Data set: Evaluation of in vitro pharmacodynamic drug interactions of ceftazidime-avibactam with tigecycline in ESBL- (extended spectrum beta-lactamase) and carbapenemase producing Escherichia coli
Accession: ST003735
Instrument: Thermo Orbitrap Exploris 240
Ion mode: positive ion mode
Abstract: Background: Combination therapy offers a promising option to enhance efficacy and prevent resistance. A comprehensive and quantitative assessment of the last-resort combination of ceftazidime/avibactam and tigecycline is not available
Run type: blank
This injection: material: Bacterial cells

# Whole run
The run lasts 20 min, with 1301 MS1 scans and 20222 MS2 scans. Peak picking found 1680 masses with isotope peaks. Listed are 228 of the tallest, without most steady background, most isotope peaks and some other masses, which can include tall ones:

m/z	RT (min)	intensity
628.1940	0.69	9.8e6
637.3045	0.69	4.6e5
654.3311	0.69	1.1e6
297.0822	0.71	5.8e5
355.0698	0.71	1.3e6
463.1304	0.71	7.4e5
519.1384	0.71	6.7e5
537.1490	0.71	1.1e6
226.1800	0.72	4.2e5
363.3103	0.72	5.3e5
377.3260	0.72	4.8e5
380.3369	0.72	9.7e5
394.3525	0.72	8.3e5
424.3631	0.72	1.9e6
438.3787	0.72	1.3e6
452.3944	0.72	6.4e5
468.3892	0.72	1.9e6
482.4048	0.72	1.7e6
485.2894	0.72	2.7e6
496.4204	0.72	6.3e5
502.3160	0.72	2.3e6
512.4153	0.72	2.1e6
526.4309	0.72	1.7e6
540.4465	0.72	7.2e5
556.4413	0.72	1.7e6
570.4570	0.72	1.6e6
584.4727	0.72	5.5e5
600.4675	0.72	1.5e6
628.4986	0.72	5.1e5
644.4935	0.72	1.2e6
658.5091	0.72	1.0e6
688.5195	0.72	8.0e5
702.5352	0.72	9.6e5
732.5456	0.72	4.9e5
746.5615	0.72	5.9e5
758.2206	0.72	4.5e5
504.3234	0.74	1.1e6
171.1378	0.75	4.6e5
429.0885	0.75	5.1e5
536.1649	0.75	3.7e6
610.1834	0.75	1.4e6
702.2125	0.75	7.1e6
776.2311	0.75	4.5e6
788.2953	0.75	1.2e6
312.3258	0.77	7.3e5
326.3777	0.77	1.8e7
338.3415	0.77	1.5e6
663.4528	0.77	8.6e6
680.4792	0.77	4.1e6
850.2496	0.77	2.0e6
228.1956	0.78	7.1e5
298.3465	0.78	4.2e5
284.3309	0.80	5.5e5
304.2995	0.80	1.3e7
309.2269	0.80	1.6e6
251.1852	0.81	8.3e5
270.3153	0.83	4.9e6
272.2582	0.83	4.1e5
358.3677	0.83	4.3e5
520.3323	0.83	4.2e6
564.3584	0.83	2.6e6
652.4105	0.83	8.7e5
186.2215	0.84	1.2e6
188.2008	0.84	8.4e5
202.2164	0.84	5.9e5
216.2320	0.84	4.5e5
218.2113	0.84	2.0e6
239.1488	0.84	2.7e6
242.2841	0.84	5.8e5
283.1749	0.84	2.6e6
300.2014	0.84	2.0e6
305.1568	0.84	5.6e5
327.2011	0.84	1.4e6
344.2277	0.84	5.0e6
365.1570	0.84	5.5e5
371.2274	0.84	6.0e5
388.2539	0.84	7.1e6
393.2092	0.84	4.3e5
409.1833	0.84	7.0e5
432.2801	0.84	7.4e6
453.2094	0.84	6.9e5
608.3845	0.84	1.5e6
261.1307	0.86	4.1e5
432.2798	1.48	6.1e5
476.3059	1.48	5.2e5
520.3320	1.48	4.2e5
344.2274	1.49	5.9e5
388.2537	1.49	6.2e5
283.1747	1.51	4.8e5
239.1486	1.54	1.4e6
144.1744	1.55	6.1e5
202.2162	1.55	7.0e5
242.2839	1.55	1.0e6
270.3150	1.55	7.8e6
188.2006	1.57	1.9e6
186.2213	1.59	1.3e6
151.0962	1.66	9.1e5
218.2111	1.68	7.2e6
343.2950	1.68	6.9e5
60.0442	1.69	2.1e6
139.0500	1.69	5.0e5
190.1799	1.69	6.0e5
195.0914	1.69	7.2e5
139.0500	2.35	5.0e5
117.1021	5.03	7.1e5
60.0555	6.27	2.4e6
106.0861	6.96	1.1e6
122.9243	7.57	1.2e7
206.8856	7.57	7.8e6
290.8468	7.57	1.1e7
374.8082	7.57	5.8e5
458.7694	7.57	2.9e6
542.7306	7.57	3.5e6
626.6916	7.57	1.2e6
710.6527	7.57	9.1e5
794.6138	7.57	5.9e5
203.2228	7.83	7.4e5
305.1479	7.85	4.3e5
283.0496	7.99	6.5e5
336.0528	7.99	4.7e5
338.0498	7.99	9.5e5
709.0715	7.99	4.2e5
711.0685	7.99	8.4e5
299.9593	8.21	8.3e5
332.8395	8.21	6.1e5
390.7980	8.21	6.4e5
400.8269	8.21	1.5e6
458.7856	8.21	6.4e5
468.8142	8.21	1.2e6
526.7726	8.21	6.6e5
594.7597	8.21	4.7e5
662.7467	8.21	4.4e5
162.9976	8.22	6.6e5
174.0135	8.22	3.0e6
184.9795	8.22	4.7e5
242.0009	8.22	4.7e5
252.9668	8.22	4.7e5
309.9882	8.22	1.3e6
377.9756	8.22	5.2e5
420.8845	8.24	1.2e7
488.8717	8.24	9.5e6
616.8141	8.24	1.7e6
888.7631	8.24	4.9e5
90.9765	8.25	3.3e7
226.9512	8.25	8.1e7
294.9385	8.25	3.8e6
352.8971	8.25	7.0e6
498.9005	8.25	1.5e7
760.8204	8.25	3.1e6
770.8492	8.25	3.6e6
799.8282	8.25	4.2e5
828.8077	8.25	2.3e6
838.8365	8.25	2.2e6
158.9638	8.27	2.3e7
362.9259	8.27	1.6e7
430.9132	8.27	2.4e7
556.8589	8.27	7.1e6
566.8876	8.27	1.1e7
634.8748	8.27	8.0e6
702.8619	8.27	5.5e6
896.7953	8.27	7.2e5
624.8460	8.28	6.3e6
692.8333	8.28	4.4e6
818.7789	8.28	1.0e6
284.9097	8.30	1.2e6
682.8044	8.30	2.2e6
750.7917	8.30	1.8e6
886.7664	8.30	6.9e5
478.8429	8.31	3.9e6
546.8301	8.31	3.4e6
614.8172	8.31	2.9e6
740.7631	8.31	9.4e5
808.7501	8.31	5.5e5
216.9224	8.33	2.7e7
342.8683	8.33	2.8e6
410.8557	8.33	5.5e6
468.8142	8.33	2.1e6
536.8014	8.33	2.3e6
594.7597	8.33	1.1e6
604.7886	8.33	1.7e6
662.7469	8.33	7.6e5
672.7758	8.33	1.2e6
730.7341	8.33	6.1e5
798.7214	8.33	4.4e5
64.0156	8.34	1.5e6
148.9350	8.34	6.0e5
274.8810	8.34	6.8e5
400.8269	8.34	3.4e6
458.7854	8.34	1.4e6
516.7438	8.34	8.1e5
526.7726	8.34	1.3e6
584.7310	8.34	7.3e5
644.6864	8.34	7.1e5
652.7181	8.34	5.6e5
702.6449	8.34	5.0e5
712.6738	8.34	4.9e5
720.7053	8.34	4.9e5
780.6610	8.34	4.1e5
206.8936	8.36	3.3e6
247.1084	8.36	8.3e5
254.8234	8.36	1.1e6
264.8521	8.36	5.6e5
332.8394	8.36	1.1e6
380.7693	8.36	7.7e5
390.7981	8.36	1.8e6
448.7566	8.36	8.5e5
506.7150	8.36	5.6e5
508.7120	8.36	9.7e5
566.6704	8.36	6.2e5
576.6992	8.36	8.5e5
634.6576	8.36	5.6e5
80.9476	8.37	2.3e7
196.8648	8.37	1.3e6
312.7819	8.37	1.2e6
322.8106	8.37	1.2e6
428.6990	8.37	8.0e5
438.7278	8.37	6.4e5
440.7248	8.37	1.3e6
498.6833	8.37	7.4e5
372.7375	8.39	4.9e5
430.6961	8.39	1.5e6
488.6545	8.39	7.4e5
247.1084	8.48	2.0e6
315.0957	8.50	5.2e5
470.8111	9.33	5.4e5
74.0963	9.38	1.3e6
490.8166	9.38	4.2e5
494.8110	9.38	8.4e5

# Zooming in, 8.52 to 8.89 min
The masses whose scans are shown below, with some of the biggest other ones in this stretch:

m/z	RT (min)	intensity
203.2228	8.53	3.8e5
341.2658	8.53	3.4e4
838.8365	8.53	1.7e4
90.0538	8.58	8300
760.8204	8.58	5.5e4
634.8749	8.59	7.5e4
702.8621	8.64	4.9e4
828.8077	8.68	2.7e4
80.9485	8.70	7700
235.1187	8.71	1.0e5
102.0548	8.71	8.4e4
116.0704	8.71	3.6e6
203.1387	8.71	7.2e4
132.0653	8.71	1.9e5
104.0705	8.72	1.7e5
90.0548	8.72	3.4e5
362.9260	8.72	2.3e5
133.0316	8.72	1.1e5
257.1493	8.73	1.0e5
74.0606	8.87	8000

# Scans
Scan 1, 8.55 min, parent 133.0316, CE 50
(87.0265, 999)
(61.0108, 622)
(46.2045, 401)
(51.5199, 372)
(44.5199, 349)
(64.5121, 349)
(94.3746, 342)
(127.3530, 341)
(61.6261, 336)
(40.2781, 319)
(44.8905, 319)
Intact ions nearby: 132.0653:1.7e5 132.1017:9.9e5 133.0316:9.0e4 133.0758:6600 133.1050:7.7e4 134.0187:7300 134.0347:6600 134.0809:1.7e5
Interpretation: The ion is C5H9O2S+. Much of the strong signal is not assigned to this ion. The spectrum may be mixed.

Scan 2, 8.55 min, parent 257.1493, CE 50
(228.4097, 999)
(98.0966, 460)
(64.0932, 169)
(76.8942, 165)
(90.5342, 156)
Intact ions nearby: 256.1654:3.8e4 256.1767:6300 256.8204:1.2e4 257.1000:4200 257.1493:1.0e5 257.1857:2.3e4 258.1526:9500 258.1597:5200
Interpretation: Tentative composition C12H21N2O4+. A better scan would help confirm this. Much of the strong signal is not assigned to this ion.

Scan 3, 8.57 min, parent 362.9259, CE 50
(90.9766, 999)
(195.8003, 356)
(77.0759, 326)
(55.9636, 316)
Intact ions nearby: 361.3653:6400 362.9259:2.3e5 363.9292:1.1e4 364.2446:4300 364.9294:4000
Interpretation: Likely salt cluster ion. (p = 0.65)

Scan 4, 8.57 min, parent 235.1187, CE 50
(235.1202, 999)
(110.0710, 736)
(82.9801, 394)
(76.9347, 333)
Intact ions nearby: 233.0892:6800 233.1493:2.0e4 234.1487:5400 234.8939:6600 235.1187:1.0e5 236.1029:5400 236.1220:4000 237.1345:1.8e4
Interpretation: Likely Cyclo(his-pro), O=C1C(Cc2cnc[nH]2)N=C(O)C2CCCN12 (C11H14N4O2, [M+H]+). A better scan would help confirm this. (p = 0.87).
Peaks:
- m/z 235.1202 precursor
- m/z 110.0710 C5H8N3+ histidine immonium
Structure candidates for C11H14N4O2 [M+H]+, most likely first:
- Cyclo(his-pro), O=C1C(Cc2cnc[nH]2)N=C(O)C2CCCN12 0.87
- something else 0.13

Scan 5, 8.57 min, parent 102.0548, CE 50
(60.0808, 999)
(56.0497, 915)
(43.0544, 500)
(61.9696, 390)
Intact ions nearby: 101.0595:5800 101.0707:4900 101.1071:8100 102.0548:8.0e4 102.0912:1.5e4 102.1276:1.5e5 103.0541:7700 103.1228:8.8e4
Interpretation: C4H8NO2+; most likely C4H7NO2 as [M+H]+. No structure assigned. (p = 0.88) The spectrum may be mixed.
Peaks:
- m/z 56.0497 C3H6N+ loss of CH2O2
- m/z 43.0544 C3H7+ loss of CHNO2

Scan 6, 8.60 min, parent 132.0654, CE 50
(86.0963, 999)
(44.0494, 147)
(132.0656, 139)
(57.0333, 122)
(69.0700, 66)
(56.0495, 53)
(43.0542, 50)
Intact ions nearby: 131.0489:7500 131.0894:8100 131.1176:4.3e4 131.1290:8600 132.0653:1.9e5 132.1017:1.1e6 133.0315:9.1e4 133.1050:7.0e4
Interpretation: The ion is C5H10NO3+. Much of the strong signal is not assigned to this ion. The spectrum may be mixed.

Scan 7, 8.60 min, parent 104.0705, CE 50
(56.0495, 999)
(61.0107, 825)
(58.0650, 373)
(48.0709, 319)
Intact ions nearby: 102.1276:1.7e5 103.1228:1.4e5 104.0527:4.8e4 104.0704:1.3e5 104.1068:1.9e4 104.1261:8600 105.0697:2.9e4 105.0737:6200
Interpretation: C4H10NO2+; most likely C4H9NO2 as [M+H]+. No structure assigned. (p = 0.84).
Peaks:
- m/z 58.0650 C3H8N+ loss of CH2O2
- m/z 56.0495 C3H6N+ loss of CH4O2
Structure candidates for C4H9NO2 [M+H]+, most likely first:
- (3-aminooxetan-3-yl)methanol, NC1(CO)COC1 0.11
- something else 0.89

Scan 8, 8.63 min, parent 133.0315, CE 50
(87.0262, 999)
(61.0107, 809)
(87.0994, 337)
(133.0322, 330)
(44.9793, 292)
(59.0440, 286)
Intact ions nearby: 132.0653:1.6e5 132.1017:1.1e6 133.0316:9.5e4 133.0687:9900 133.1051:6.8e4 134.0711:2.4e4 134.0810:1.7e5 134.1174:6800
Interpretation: Tentative composition C5H9O2S+. (p = 0.80).
Peaks:
- m/z 133.0322 precursor
- m/z 87.0262 C4H7S+ loss of CH2O2
- m/z 61.0107 C2H5S+ loss of C3H4O2
- m/z 44.9793 CHS+ loss of C4H8O2

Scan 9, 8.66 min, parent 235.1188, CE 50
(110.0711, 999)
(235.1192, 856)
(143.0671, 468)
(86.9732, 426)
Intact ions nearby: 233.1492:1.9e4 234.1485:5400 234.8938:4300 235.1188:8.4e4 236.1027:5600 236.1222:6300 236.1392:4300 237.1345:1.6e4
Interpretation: Likely Cyclo(his-pro), O=C1C(Cc2cnc[nH]2)N=C(O)C2CCCN12 (C11H14N4O2, [M+H]+). A better scan would help confirm this. (p = 0.90).
Peaks:
- m/z 235.1192 precursor
- m/z 110.0711 C5H8N3+ histidine immonium
Structure candidates for C11H14N4O2 [M+H]+, most likely first:
- Cyclo(his-pro), O=C1C(Cc2cnc[nH]2)N=C(O)C2CCCN12 0.90
- something else 0.10

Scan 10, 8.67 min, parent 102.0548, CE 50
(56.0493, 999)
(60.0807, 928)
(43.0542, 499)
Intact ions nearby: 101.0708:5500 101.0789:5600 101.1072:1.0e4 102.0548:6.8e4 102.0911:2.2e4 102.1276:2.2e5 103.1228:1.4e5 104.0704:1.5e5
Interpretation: The ion is C4H8NO2+. Possibly formed in the source. (p = 0.99).
Peaks:
- m/z 56.0493 C3H6N+ loss of CH2O2
- m/z 43.0542 C3H7+ loss of CHNO2

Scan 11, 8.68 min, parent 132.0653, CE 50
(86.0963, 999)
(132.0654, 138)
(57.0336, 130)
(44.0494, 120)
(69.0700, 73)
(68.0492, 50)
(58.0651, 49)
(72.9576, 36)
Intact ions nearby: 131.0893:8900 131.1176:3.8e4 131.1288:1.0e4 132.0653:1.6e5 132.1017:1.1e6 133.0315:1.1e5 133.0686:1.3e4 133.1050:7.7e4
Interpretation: The ion is C5H10NO3+. Much of the strong signal is not assigned to this ion. The spectrum may be mixed.

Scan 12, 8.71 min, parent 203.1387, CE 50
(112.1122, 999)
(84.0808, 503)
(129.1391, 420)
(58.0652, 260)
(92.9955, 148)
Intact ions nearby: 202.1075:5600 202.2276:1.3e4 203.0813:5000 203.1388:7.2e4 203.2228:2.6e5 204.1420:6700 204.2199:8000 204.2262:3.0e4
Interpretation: The ion is C9H19N2O3+. (p = 0.99).
Peaks:
- m/z 129.1391 C7H17N2+ loss of C2H2O3
- m/z 112.1122 C7H14N+ loss of C2H5NO3
- m/z 84.0808 C5H10N+
- m/z 58.0652 C3H8N+

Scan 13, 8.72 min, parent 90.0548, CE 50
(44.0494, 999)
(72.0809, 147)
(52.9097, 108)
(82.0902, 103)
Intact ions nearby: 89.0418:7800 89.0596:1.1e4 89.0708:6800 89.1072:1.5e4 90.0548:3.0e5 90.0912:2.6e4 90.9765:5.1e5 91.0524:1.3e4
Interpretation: C3H8NO2+; most likely C3H7NO2 as [M+H]+. No structure assigned. (p = 0.98).
Peaks:
- m/z 44.0494 C2H6N+ loss of CH2O2
Structure candidates for C3H7NO2 [M+H]+, most likely first:
- Alanine, CC(N)C(=O)O 0.21
- Sarcosine, CNCC(=O)O 0.06
- beta-Alanine, NCCC(=O)O 0.05
- something else 0.68

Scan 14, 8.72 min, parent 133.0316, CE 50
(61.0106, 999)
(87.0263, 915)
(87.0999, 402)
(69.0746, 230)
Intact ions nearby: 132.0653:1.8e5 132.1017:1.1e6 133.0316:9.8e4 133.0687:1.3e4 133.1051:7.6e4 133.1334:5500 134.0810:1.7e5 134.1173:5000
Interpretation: The ion is C5H9O2S+. (p = 0.99).
Peaks:
- m/z 87.0263 C4H7S+ loss of CH2O2
- m/z 61.0106 C2H5S+ loss of C3H4O2

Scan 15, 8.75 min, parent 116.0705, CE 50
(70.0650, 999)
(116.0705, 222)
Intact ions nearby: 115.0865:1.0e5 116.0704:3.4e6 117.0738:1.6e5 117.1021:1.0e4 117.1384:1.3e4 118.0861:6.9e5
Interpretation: The ion is C5H10NO2+. Possibly formed in the source. (p = 0.97).
Peaks:
- m/z 116.0705 precursor
- m/z 70.0650 C4H8N+ loss of CH2O2

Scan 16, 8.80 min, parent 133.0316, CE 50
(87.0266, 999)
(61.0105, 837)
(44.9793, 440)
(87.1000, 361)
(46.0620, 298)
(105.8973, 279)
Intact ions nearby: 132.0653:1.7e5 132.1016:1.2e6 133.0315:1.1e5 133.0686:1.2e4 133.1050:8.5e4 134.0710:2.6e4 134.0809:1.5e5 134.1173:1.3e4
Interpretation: The ion is C5H9O2S+. (p = 1.00).
Peaks:
- m/z 87.0266 C4H7S+ loss of CH2O2
- m/z 61.0105 C2H5S+ loss of C3H4O2
- m/z 44.9793 CHS+ loss of C4H8O2
Structure candidates for C5H8O2S [M+H]+, most likely first:
- 3-methylsulfanyloxolan-2-one, CSC1CCOC1=O 0.18
- something else 0.82

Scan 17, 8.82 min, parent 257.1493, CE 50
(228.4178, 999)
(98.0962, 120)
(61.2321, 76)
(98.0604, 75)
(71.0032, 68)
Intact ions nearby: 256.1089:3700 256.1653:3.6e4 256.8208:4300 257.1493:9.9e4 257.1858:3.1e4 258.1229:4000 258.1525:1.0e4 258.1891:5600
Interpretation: The ion is C12H21N2O4+. A better scan would help confirm this. Much of the strong signal is not assigned to this ion.

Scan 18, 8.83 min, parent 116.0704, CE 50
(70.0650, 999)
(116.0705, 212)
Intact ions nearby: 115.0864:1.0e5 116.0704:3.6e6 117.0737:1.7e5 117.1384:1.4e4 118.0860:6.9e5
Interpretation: C5H10NO2+; most likely C5H9NO2 as [M+H]+. No structure assigned. A better scan would help confirm this. (p = 0.81).
Peaks:
- m/z 116.0705 precursor
- m/z 70.0650 C4H8N+ loss of CH2O2
Structure candidates for C5H9NO2 [M+H]+, most likely first:
- Proline, O=C(O)C1CCCN1 0.33
- something else 0.67

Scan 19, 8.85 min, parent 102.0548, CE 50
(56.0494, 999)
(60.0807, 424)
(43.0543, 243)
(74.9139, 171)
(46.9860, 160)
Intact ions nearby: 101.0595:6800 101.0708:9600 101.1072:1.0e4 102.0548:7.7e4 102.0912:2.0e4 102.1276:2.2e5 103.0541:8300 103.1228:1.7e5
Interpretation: The ion is C4H8NO2+. Possibly formed in the source. (p = 0.98).
Peaks:
- m/z 56.0494 C3H6N+ loss of CH2O2
- m/z 43.0543 C3H7+ loss of CHNO2

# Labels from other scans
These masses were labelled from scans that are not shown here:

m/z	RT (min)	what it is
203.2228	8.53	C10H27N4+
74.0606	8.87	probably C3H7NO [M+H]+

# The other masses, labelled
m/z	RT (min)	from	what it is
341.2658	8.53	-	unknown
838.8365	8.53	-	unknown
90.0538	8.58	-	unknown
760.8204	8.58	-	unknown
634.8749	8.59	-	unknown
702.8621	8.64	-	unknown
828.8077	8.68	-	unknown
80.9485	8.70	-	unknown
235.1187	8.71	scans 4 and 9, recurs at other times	likely Cyclo(his-pro), C11H14N4O2 [M+H]+ (perhaps background, or a peak's tail)
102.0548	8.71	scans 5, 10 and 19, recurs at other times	probably C4H7NO2 [M+H]+ (the spectrum may be mixed) (perhaps background, or a peak's tail)
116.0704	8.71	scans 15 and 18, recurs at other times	probably C5H9NO2 [M+H]+ (perhaps background, or a peak's tail)
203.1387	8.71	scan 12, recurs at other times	C9H19N2O3+ (perhaps background, or a peak's tail)
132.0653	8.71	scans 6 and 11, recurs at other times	probably C5H10NO3+ (the spectrum may be mixed) (perhaps background, or a peak's tail)
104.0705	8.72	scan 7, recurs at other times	probably C4H9NO2 [M+H]+ (perhaps background, or a peak's tail)
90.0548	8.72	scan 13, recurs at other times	probably C3H7NO2 [M+H]+ (perhaps background, or a peak's tail)
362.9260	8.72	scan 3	probably a salt cluster ion
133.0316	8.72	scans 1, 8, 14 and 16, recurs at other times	probably C5H9O2S+ (the spectrum may be mixed) (perhaps background, or a peak's tail)
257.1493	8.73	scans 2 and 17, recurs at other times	tentatively C12H21N2O4+ (the spectrum may be mixed) (perhaps background, or a peak's tail)